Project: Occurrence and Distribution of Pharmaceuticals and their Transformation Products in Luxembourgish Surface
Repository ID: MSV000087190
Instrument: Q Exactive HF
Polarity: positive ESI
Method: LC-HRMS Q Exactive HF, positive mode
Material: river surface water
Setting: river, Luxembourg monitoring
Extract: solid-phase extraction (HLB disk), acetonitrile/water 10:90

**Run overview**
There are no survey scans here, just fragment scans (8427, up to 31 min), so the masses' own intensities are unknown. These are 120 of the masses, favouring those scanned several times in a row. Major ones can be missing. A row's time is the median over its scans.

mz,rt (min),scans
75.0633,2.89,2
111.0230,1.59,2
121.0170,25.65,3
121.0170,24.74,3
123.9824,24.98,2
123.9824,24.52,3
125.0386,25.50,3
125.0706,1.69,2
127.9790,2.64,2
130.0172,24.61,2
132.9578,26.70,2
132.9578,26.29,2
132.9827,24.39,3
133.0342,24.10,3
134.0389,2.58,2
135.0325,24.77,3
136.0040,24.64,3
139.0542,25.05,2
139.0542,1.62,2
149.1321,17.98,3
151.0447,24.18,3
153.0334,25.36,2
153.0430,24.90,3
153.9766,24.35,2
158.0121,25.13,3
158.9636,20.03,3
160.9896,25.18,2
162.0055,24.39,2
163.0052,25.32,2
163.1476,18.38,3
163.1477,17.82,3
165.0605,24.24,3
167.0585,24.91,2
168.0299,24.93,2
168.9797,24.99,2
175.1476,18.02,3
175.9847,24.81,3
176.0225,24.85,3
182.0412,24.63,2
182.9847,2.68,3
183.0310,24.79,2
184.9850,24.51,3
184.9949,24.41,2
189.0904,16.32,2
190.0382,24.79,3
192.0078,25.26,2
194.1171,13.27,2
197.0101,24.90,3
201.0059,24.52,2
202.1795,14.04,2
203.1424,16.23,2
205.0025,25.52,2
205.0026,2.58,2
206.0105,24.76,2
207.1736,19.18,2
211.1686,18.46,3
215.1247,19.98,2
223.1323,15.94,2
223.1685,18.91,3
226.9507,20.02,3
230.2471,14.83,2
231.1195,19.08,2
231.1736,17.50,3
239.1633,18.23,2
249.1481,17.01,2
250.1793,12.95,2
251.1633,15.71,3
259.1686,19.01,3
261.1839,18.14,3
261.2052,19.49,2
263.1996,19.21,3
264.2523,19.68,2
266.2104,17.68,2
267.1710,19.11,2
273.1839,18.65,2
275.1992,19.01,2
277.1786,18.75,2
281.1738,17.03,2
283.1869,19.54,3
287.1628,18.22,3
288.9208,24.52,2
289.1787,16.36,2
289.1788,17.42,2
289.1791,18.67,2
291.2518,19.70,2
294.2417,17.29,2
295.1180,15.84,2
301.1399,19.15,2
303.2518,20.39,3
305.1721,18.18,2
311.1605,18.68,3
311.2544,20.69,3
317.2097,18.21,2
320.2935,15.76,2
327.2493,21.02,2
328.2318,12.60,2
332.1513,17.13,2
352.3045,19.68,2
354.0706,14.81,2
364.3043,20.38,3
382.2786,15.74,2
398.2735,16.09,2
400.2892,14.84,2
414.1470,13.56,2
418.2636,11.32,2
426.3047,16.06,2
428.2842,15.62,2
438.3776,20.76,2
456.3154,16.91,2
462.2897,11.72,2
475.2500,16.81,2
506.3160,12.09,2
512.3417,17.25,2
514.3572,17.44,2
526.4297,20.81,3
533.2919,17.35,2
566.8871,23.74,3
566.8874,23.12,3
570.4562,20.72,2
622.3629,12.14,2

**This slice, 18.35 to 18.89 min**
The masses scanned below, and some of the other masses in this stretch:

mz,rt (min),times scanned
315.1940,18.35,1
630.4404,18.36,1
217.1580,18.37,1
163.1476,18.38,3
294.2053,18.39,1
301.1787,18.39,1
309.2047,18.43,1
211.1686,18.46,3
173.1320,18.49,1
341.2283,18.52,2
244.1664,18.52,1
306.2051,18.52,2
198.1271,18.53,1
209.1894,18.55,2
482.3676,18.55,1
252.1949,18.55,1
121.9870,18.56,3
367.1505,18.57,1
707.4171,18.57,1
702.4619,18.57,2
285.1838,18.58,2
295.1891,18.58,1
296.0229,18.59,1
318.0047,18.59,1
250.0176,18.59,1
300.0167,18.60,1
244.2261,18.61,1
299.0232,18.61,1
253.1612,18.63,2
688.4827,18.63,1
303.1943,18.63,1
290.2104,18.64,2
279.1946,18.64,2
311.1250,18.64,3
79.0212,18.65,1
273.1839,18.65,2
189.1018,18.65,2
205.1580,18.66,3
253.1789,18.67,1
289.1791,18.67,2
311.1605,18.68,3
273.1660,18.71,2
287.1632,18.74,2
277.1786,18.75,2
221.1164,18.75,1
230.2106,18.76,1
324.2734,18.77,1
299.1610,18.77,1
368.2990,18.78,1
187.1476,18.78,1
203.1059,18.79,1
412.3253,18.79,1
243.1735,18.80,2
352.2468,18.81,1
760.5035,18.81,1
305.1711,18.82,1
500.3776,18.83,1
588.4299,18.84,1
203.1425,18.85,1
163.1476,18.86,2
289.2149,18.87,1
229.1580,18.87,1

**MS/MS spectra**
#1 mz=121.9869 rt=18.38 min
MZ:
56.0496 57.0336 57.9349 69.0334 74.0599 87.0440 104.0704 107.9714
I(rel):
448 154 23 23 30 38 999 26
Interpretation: No formula scored well. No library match.

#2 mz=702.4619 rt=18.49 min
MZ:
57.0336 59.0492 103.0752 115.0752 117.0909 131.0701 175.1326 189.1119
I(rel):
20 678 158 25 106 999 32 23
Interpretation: Ion C33H68NO14+, likely [M+NH4]+ of C33H64O14; structure open. Class: Carboxylic acids and derivatives.
Assigned peaks: 59.0492 = C3H7O+; 103.0752 = C5H11O2+; 117.0909 = C6H13O2+; 131.0701 = C6H11O3+

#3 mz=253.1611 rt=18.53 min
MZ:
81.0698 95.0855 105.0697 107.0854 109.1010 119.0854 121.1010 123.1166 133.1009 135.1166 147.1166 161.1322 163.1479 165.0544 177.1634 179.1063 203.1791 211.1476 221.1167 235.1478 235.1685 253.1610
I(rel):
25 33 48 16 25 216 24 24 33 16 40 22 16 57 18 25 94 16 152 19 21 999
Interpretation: Ion formula probably C15H25OS+. A better scan would help confirm this.
Assigned peaks: 81.0698 = C6H9+; 95.0855 = C7H11+; 105.0697 = C8H9+; 107.0854 = C8H11+; 109.1010 = C8H13+; 119.0854 = C9H11+; 121.1010 = C9H13+; 123.1166 = C9H15+; 133.1009 = C10H13+; 135.1166 = C10H15+; 147.1166 = C11H15+; 161.1322 = C12H17+; 163.1479 = C12H19+; 177.1634 = C13H21+; 203.1791 = C15H23+; 253.1610 = C15H25OS+ precursor

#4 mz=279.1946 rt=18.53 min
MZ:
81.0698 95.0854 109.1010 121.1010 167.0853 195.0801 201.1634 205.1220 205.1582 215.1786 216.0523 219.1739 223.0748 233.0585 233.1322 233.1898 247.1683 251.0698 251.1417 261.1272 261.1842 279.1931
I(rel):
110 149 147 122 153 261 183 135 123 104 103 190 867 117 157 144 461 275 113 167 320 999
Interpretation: The ion is C17H27O3+.
Assigned peaks: 81.0698 = C6H9+; 95.0854 = C7H11+; 109.1010 = C8H13+; 121.1010 = C9H13+; 201.1634 = C15H21+; 205.1220 = C13H17O2+; 205.1582 = C14H21O+; 215.1786 = C16H23+; 219.1739 = C15H23O+; 233.1898 = C16H25O+; 247.1683 = C16H23O2+; 261.1842 = C17H25O2+; 279.1931 = C17H27O3+ precursor

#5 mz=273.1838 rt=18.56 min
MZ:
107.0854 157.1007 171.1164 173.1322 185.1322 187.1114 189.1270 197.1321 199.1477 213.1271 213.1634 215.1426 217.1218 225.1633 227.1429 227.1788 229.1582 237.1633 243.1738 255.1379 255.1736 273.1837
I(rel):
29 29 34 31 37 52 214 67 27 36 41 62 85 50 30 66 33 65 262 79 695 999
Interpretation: The ion is C18H25O2+.
Assigned peaks: 107.0854 = C8H11+; 157.1007 = C12H13+; 171.1164 = C13H15+; 173.1322 = C13H17+; 185.1322 = C14H17+; 187.1114 = C13H15O+; 189.1270 = C13H17O+; 197.1321 = C15H17+; 213.1271 = C15H17O+; 213.1634 = C16H21+; 215.1426 = C15H19O+; 217.1218 = C14H17O2+; 225.1633 = C17H21+; 227.1429 = C16H19O+; 227.1788 = C17H23+; 229.1582 = C16H21O+; 237.1633 = C18H21+; 243.1738 = C17H23O+; 255.1736 = C18H23O+; 273.1837 = C18H25O2+ precursor

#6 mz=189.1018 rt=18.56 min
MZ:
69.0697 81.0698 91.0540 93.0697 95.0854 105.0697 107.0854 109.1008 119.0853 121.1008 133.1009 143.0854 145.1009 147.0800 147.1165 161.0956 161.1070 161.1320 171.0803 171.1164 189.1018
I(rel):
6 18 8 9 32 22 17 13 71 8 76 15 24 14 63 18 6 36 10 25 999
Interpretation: Ion formula probably C11H13N2O+.
Assigned peaks: 69.0697 = C5H9+; 81.0698 = C6H9+; 91.0540 = C7H7+; 93.0697 = C7H9+; 95.0854 = C7H11+; 105.0697 = C8H9+; 107.0854 = C8H11+; 119.0853 = C9H11+; 121.1008 = C9H13+; 133.1009 = C10H13+; 147.0800 = C10H11O+; 161.1070 = C10H13N2+; 189.1018 = C11H13N2O+ precursor
Chance of each structure for C11H12N2O [M+H]+: Antipyrine, Cc1cc(=O)n(-c2ccccc2)n1C 0.21; other 0.79

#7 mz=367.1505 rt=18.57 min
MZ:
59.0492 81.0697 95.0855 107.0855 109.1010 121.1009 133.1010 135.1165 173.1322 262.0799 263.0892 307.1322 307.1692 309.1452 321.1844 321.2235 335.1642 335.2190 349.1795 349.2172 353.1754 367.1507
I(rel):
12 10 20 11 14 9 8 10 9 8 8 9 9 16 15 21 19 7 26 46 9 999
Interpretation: Ion C20H24NaO5+, likely [M+Na]+ of C20H24O5; structure open.
Assigned peaks: 59.0492 = C3H7O+; 81.0697 = C6H9+; 95.0855 = C7H11+; 107.0855 = C8H11+; 109.1010 = C8H13+; 121.1009 = C9H13+; 133.1010 = C10H13+; 135.1165 = C10H15+; 173.1322 = C13H17+; 262.0799 = C12H15NaO5+•; 263.0892 = C12H16NaO5+; 307.1322 = C20H19O3+; 309.1452 = C18H22NaO3+; 367.1507 = C20H24NaO5+ precursor

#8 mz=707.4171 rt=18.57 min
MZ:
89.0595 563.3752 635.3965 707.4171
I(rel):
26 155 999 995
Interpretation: Appears at about the same time as scan 2, and together they fit one molecule, C33H64O14, as [M+NH4]+ there and [M+Na]+ here. The ion is then C33H64NaO14+.

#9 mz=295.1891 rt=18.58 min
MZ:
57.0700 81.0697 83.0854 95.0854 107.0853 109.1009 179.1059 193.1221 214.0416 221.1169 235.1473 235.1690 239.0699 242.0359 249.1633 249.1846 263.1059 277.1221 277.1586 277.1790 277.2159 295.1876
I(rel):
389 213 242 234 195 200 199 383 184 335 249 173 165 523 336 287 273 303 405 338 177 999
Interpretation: Ion formula probably C17H27O4+.
Assigned peaks: 57.0700 = C4H9+; 81.0697 = C6H9+; 83.0854 = C6H11+; 95.0854 = C7H11+; 107.0853 = C8H11+; 109.1009 = C8H13+; 179.1059 = C11H15O2+; 193.1221 = C12H17O2+; 221.1169 = C13H17O3+; 235.1690 = C15H23O2+; 249.1846 = C16H25O2+; 277.1790 = C17H25O3+; 295.1876 = C17H27O4+ precursor

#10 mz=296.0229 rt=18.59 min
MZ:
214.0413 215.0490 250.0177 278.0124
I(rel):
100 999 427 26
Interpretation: [M+H]+ of C14H11Cl2NO2, probably Diclofenac, O=C(O)Cc1ccccc1Nc1c(Cl)cccc1Cl. Class: Benzene and substituted derivatives.
Assigned peaks: 214.0413 = C13H9ClN+; 215.0490 = C13H10ClN+•; 250.0177 = C13H10Cl2N+
Chance of each structure for C14H11Cl2NO2 [M+H]+: Diclofenac, O=C(O)Cc1ccccc1Nc1c(Cl)cccc1Cl 0.80; 2-[3-amino-2-(2,6-dichlorophenyl)phenyl]acetic acid, Nc1cccc(CC(=O)O)c1-c1c(Cl)cccc1Cl 0.05; other 0.15

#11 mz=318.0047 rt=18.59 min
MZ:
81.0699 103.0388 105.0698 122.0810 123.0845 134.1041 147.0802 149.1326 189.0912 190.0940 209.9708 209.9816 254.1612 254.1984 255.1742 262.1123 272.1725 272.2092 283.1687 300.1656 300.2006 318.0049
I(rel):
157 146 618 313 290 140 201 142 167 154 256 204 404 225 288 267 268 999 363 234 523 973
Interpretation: Elutes with scan 10, and the two masses fit one molecule, C14H11Cl2NO2, as [M+H]+ there and [M+Na]+ here. So this ion is probably C14H11Cl2NNaO2+.

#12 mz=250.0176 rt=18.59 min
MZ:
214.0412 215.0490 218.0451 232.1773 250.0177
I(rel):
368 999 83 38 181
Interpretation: Ion formula probably C13H10Cl2N+.
Assigned peaks: 214.0412 = C13H9ClN+; 215.0490 = C13H10ClN+•; 250.0177 = C13H10Cl2N+ precursor
Chance of each structure: [2-(2,6-dichloroanilino)phenyl]methanol, OCc1ccccc1Nc1c(Cl)cccc1Cl as [M+H-H2O]+ 0.13; 2,7-dichloro-9H-fluoren-4-amine, Nc1cc(Cl)cc2c1-c1ccc(Cl)cc1C2 as [M+H]+ 0.03; other 0.84

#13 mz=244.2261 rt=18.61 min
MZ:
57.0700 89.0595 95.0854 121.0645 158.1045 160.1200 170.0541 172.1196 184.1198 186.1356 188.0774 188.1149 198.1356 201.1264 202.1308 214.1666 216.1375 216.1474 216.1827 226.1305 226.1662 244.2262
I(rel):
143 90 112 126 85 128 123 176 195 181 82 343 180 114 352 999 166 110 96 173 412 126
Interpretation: Small ions: 89.0595 C4H9O2+, 57.0700 C4H9+. No formula scored well. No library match.

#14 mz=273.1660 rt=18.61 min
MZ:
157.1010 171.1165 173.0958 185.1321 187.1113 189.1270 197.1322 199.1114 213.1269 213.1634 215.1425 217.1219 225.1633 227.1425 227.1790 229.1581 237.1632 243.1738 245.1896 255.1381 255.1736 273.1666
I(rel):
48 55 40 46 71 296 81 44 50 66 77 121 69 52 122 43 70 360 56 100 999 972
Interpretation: Ion formula probably C18H23O2+. What was isolated is the M+2 isotope of that ion.

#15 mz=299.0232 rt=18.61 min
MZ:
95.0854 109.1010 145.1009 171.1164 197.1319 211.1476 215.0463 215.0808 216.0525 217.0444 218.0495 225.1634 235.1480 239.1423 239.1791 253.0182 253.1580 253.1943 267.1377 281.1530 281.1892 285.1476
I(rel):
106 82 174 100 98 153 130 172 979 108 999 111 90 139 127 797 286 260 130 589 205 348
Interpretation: Neutral losses: CH2O2 to 253.0182. Small ions: 95.0854 C7H11+. Candidate ion formulas, none certain: C12H12ClN2O3S+ 0.21. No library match.

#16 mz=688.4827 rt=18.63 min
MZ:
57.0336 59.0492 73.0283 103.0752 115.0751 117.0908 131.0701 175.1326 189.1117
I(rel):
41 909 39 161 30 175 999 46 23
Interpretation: Ion C33H70NO13+, likely [M+NH4]+ of C33H66O13; structure open. Class: Organooxygen compounds.
Assigned peaks: 57.0336 = C3H5O+; 59.0492 = C3H7O+; 103.0752 = C5H11O2+; 117.0908 = C6H13O2+; 131.0701 = C6H11O3+; 175.1326 = C9H19O3+
Chance of each structure for C33H66O13 [M+NH4]+: CC(O)COC(C)COC(C)COC(C)COC(C)COC(C)COC(C)COC(C)COC(C)COC(C)COC(C)C(=O)O (in silico) 0.10; CC(O)COC(C)COC(C)COC(C)COC(C)COC(C)COC(C)COC(C)COC(C)COC(C)COCCC(=O)O 0.08; other 0.82

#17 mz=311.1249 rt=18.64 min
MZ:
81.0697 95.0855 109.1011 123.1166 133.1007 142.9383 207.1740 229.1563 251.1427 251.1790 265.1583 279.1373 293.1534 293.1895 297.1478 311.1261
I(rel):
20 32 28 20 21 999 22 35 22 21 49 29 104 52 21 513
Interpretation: Ion formula probably C19H19O4+. This spectrum alone may not be enough to confirm it.

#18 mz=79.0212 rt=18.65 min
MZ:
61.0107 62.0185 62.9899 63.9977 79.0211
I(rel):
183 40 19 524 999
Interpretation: [M+H]+ of C2H6OS: Dimethyl sulfoxide, C[S+](C)[O-].
Assigned peaks: 61.0107 = C2H5S+; 79.0211 = C2H7OS+ precursor
Chance of each structure for C2H6OS [M+H]+: Dimethyl sulfoxide, C[S+](C)[O-] 0.90; other 0.10

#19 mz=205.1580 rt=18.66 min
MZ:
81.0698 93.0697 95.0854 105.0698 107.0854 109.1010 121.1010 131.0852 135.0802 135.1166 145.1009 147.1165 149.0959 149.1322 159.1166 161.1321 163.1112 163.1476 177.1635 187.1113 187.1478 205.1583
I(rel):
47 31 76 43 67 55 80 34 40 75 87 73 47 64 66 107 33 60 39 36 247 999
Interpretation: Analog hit: b-Caryophyllene oxide | C=C1CCC2OC2(C)CCC2C1CC2(C)C | [M+H]+ | delta -16.0313 | -CH4. That gives C14H20O ([M+H]+). Treat the relationship as a lead only.
Assigned peaks: 81.0698 = C6H9+; 93.0697 = C7H9+; 95.0854 = C7H11+; 105.0698 = C8H9+; 107.0854 = C8H11+; 109.1010 = C8H13+; 121.1010 = C9H13+; 131.0852 = C10H11+; 135.0802 = C9H11O+; 135.1166 = C10H15+; 145.1009 = C11H13+; 147.1165 = C11H15+; 149.0959 = C10H13O+; 149.1322 = C11H17+; 159.1166 = C12H15+; 161.1321 = C12H17+; 163.1112 = C11H15O+; 163.1476 = C12H19+; 177.1635 = C13H21+; 187.1478 = C14H19+; 205.1583 = C14H21O+ precursor

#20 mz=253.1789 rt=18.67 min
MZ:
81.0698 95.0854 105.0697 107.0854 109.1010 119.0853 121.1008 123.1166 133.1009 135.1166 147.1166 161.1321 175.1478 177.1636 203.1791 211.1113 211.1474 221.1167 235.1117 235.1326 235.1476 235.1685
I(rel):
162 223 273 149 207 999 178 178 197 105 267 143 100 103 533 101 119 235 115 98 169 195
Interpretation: Ion C15H25O3+, likely [M+H]+ of C15H24O3; structure open.
Assigned peaks: 81.0698 = C6H9+; 95.0854 = C7H11+; 105.0697 = C8H9+; 107.0854 = C8H11+; 109.1010 = C8H13+; 119.0853 = C9H11+; 121.1008 = C9H13+; 123.1166 = C9H15+; 133.1009 = C10H13+; 135.1166 = C10H15+; 147.1166 = C11H15+; 161.1321 = C12H17+; 175.1478 = C13H19+; 177.1636 = C13H21+; 235.1685 = C15H23O2+

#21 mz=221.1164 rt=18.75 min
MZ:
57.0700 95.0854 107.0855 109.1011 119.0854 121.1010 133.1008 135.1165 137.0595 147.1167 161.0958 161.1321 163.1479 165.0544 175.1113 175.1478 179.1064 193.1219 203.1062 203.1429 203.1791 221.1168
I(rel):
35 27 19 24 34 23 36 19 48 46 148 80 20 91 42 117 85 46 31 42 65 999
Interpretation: The ion is C13H17O3+. A better scan would help confirm this.
Assigned peaks: 57.0700 = C4H9+; 95.0854 = C7H11+; 107.0855 = C8H11+; 109.1011 = C8H13+; 119.0854 = C9H11+; 121.1010 = C9H13+; 133.1008 = C10H13+; 135.1165 = C10H15+; 137.0595 = C8H9O2+; 147.1167 = C11H15+; 161.0958 = C11H13O+; 165.0544 = C9H9O3+; 175.1113 = C12H15O+; 179.1064 = C11H15O2+; 193.1219 = C12H17O2+; 203.1062 = C13H15O2+; 221.1168 = C13H17O3+ precursor

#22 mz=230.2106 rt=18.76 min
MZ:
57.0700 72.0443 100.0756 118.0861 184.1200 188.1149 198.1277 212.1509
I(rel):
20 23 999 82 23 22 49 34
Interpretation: Ion C13H28NO2+, likely [M+H]+ of C13H27NO2; structure open. Class: Carboxylic acids and derivatives.
Assigned peaks: 100.0756 = C5H10NO+; 118.0861 = C5H12NO2+

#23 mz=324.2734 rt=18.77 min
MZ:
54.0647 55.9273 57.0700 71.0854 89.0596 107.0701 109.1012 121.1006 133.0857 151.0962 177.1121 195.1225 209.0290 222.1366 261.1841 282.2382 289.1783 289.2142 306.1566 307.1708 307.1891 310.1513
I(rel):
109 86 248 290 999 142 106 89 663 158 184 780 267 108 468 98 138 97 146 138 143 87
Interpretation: Ion C16H38NO5+, likely [M+NH4]+ of C16H34O5; structure open. Class: Organooxygen compounds.
Assigned peaks: 57.0700 = C4H9+; 71.0854 = C5H11+; 89.0596 = C4H9O2+; 107.0701 = C4H11O3+; 109.1012 = C8H13+; 121.1006 = C9H13+; 133.0857 = C6H13O3+; 151.0962 = C6H15O4+; 177.1121 = C8H17O4+; 195.1225 = C8H19O5+
Chance of each structure for C16H34O5 [M+NH4]+: CCCCCCCCOCCOCCOCCOCCO 0.44; 2-[2-[2-(2-octan-3-yloxyethoxy)ethoxy]ethoxy]ethanol, CCCCCC(CC)OCCOCCOCCOCCO 0.04; 2-[2-[2-(2-octan-2-yloxyethoxy)ethoxy]ethoxy]ethanol, CCCCCCC(C)OCCOCCOCCOCCO 0.03; other 0.49

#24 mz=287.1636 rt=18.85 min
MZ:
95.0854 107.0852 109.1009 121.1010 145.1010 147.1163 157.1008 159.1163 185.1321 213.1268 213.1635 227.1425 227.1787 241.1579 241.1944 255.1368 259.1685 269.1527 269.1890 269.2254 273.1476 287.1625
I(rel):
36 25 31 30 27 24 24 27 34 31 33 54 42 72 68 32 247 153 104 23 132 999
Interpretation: Ion formula probably C18H23O3+.
Assigned peaks: 95.0854 = C7H11+; 107.0852 = C8H11+; 109.1009 = C8H13+; 121.1010 = C9H13+; 145.1010 = C11H13+; 147.1163 = C11H15+; 157.1008 = C12H13+; 159.1163 = C12H15+; 185.1321 = C14H17+; 213.1268 = C15H17O+; 213.1635 = C16H21+; 227.1425 = C16H19O+; 241.1579 = C17H21O+; 255.1368 = C17H19O2+; 259.1685 = C17H23O2+; 269.1527 = C18H21O2+; 273.1476 = C17H21O3+; 287.1625 = C18H23O3+ precursor

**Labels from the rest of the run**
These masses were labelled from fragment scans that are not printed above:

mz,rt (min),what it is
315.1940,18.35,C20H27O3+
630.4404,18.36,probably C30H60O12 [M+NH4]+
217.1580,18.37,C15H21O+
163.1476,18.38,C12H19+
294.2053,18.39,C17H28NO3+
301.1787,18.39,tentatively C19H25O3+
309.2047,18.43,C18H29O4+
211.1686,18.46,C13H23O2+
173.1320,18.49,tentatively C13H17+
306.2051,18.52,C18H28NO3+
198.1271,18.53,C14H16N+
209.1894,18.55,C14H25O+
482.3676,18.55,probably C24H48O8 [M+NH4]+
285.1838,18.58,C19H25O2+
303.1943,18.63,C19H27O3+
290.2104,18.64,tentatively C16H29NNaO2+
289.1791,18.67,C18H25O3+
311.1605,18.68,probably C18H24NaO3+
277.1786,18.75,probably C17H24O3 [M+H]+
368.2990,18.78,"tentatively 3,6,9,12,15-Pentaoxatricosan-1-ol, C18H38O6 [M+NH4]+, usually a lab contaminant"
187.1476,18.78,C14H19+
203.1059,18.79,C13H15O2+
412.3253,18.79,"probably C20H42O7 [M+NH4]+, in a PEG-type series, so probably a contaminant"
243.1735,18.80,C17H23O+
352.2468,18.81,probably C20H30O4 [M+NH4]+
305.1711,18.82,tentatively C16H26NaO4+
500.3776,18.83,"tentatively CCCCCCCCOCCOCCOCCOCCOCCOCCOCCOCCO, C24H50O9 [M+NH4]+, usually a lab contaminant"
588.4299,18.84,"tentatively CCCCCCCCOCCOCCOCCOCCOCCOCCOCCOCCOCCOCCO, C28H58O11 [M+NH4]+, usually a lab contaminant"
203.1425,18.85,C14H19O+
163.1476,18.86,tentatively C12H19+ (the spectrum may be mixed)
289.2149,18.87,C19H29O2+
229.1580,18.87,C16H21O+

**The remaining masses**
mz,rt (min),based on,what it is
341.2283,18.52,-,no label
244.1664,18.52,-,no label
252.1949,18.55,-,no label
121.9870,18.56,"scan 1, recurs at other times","no label (perhaps background, or a peak's tail)"
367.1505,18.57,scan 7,probably C20H24O5 [M+Na]+
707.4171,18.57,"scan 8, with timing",probably [M+Na]+ of the molecule that gives 702.4619 (C33H64O14)
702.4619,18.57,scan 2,probably C33H64O14 [M+NH4]+
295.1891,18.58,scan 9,tentatively C17H27O4+
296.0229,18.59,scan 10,"likely Diclofenac, C14H11Cl2NO2 [M+H]+"
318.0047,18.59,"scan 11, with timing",probably [M+Na]+ of the molecule that gives 296.0229 (likely Diclofenac)
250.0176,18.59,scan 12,tentatively C13H10Cl2N+
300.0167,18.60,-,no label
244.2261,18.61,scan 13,no label
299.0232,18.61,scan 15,no label
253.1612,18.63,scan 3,tentatively C15H25OS+
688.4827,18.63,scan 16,probably C33H66O13 [M+NH4]+
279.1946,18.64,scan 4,C17H27O3+
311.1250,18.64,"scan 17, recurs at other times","tentatively C19H19O4+ (perhaps background, or a peak's tail)"
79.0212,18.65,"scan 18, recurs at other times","Dimethyl sulfoxide, C2H6OS [M+H]+, usually a lab contaminant (perhaps background, or a peak's tail)"
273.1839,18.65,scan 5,C18H25O2+
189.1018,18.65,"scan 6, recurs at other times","tentatively C11H13N2O+ (perhaps background, or a peak's tail)"
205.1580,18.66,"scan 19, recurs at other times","probably C14H20O [M+H]+ (perhaps background, or a peak's tail)"
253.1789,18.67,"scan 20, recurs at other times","probably C15H24O3 [M+H]+ (perhaps background, or a peak's tail)"
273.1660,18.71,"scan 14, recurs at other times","perhaps an isotope peak of C18H23O2+ (perhaps background, or a peak's tail)"
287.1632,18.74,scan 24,tentatively C18H23O3+
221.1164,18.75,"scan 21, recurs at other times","probably C13H17O3+ (perhaps background, or a peak's tail)"
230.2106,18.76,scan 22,probably C13H27NO2 [M+H]+
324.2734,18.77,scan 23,"probably C16H34O5 [M+NH4]+, in a PEG-type series, so probably a contaminant"
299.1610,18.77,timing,probably [M+Na]+ of the molecule that gives 277.1786 (C17H24O3)
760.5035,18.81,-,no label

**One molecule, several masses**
- At 18.57 min, 2 masses probably come from one molecule, C33H64O14: 702.4619 [M+NH4]+ and 707.4171 [M+Na]+.
- At 18.59 min, 2 masses probably come from one molecule, likely Diclofenac (C14H11Cl2NO2): 296.0229 [M+H]+ and 318.0047 [M+Na]+.
- At 18.75 min, 2 masses probably come from one molecule, C17H24O3: 277.1786 [M+H]+ and 299.1610 [M+Na]+.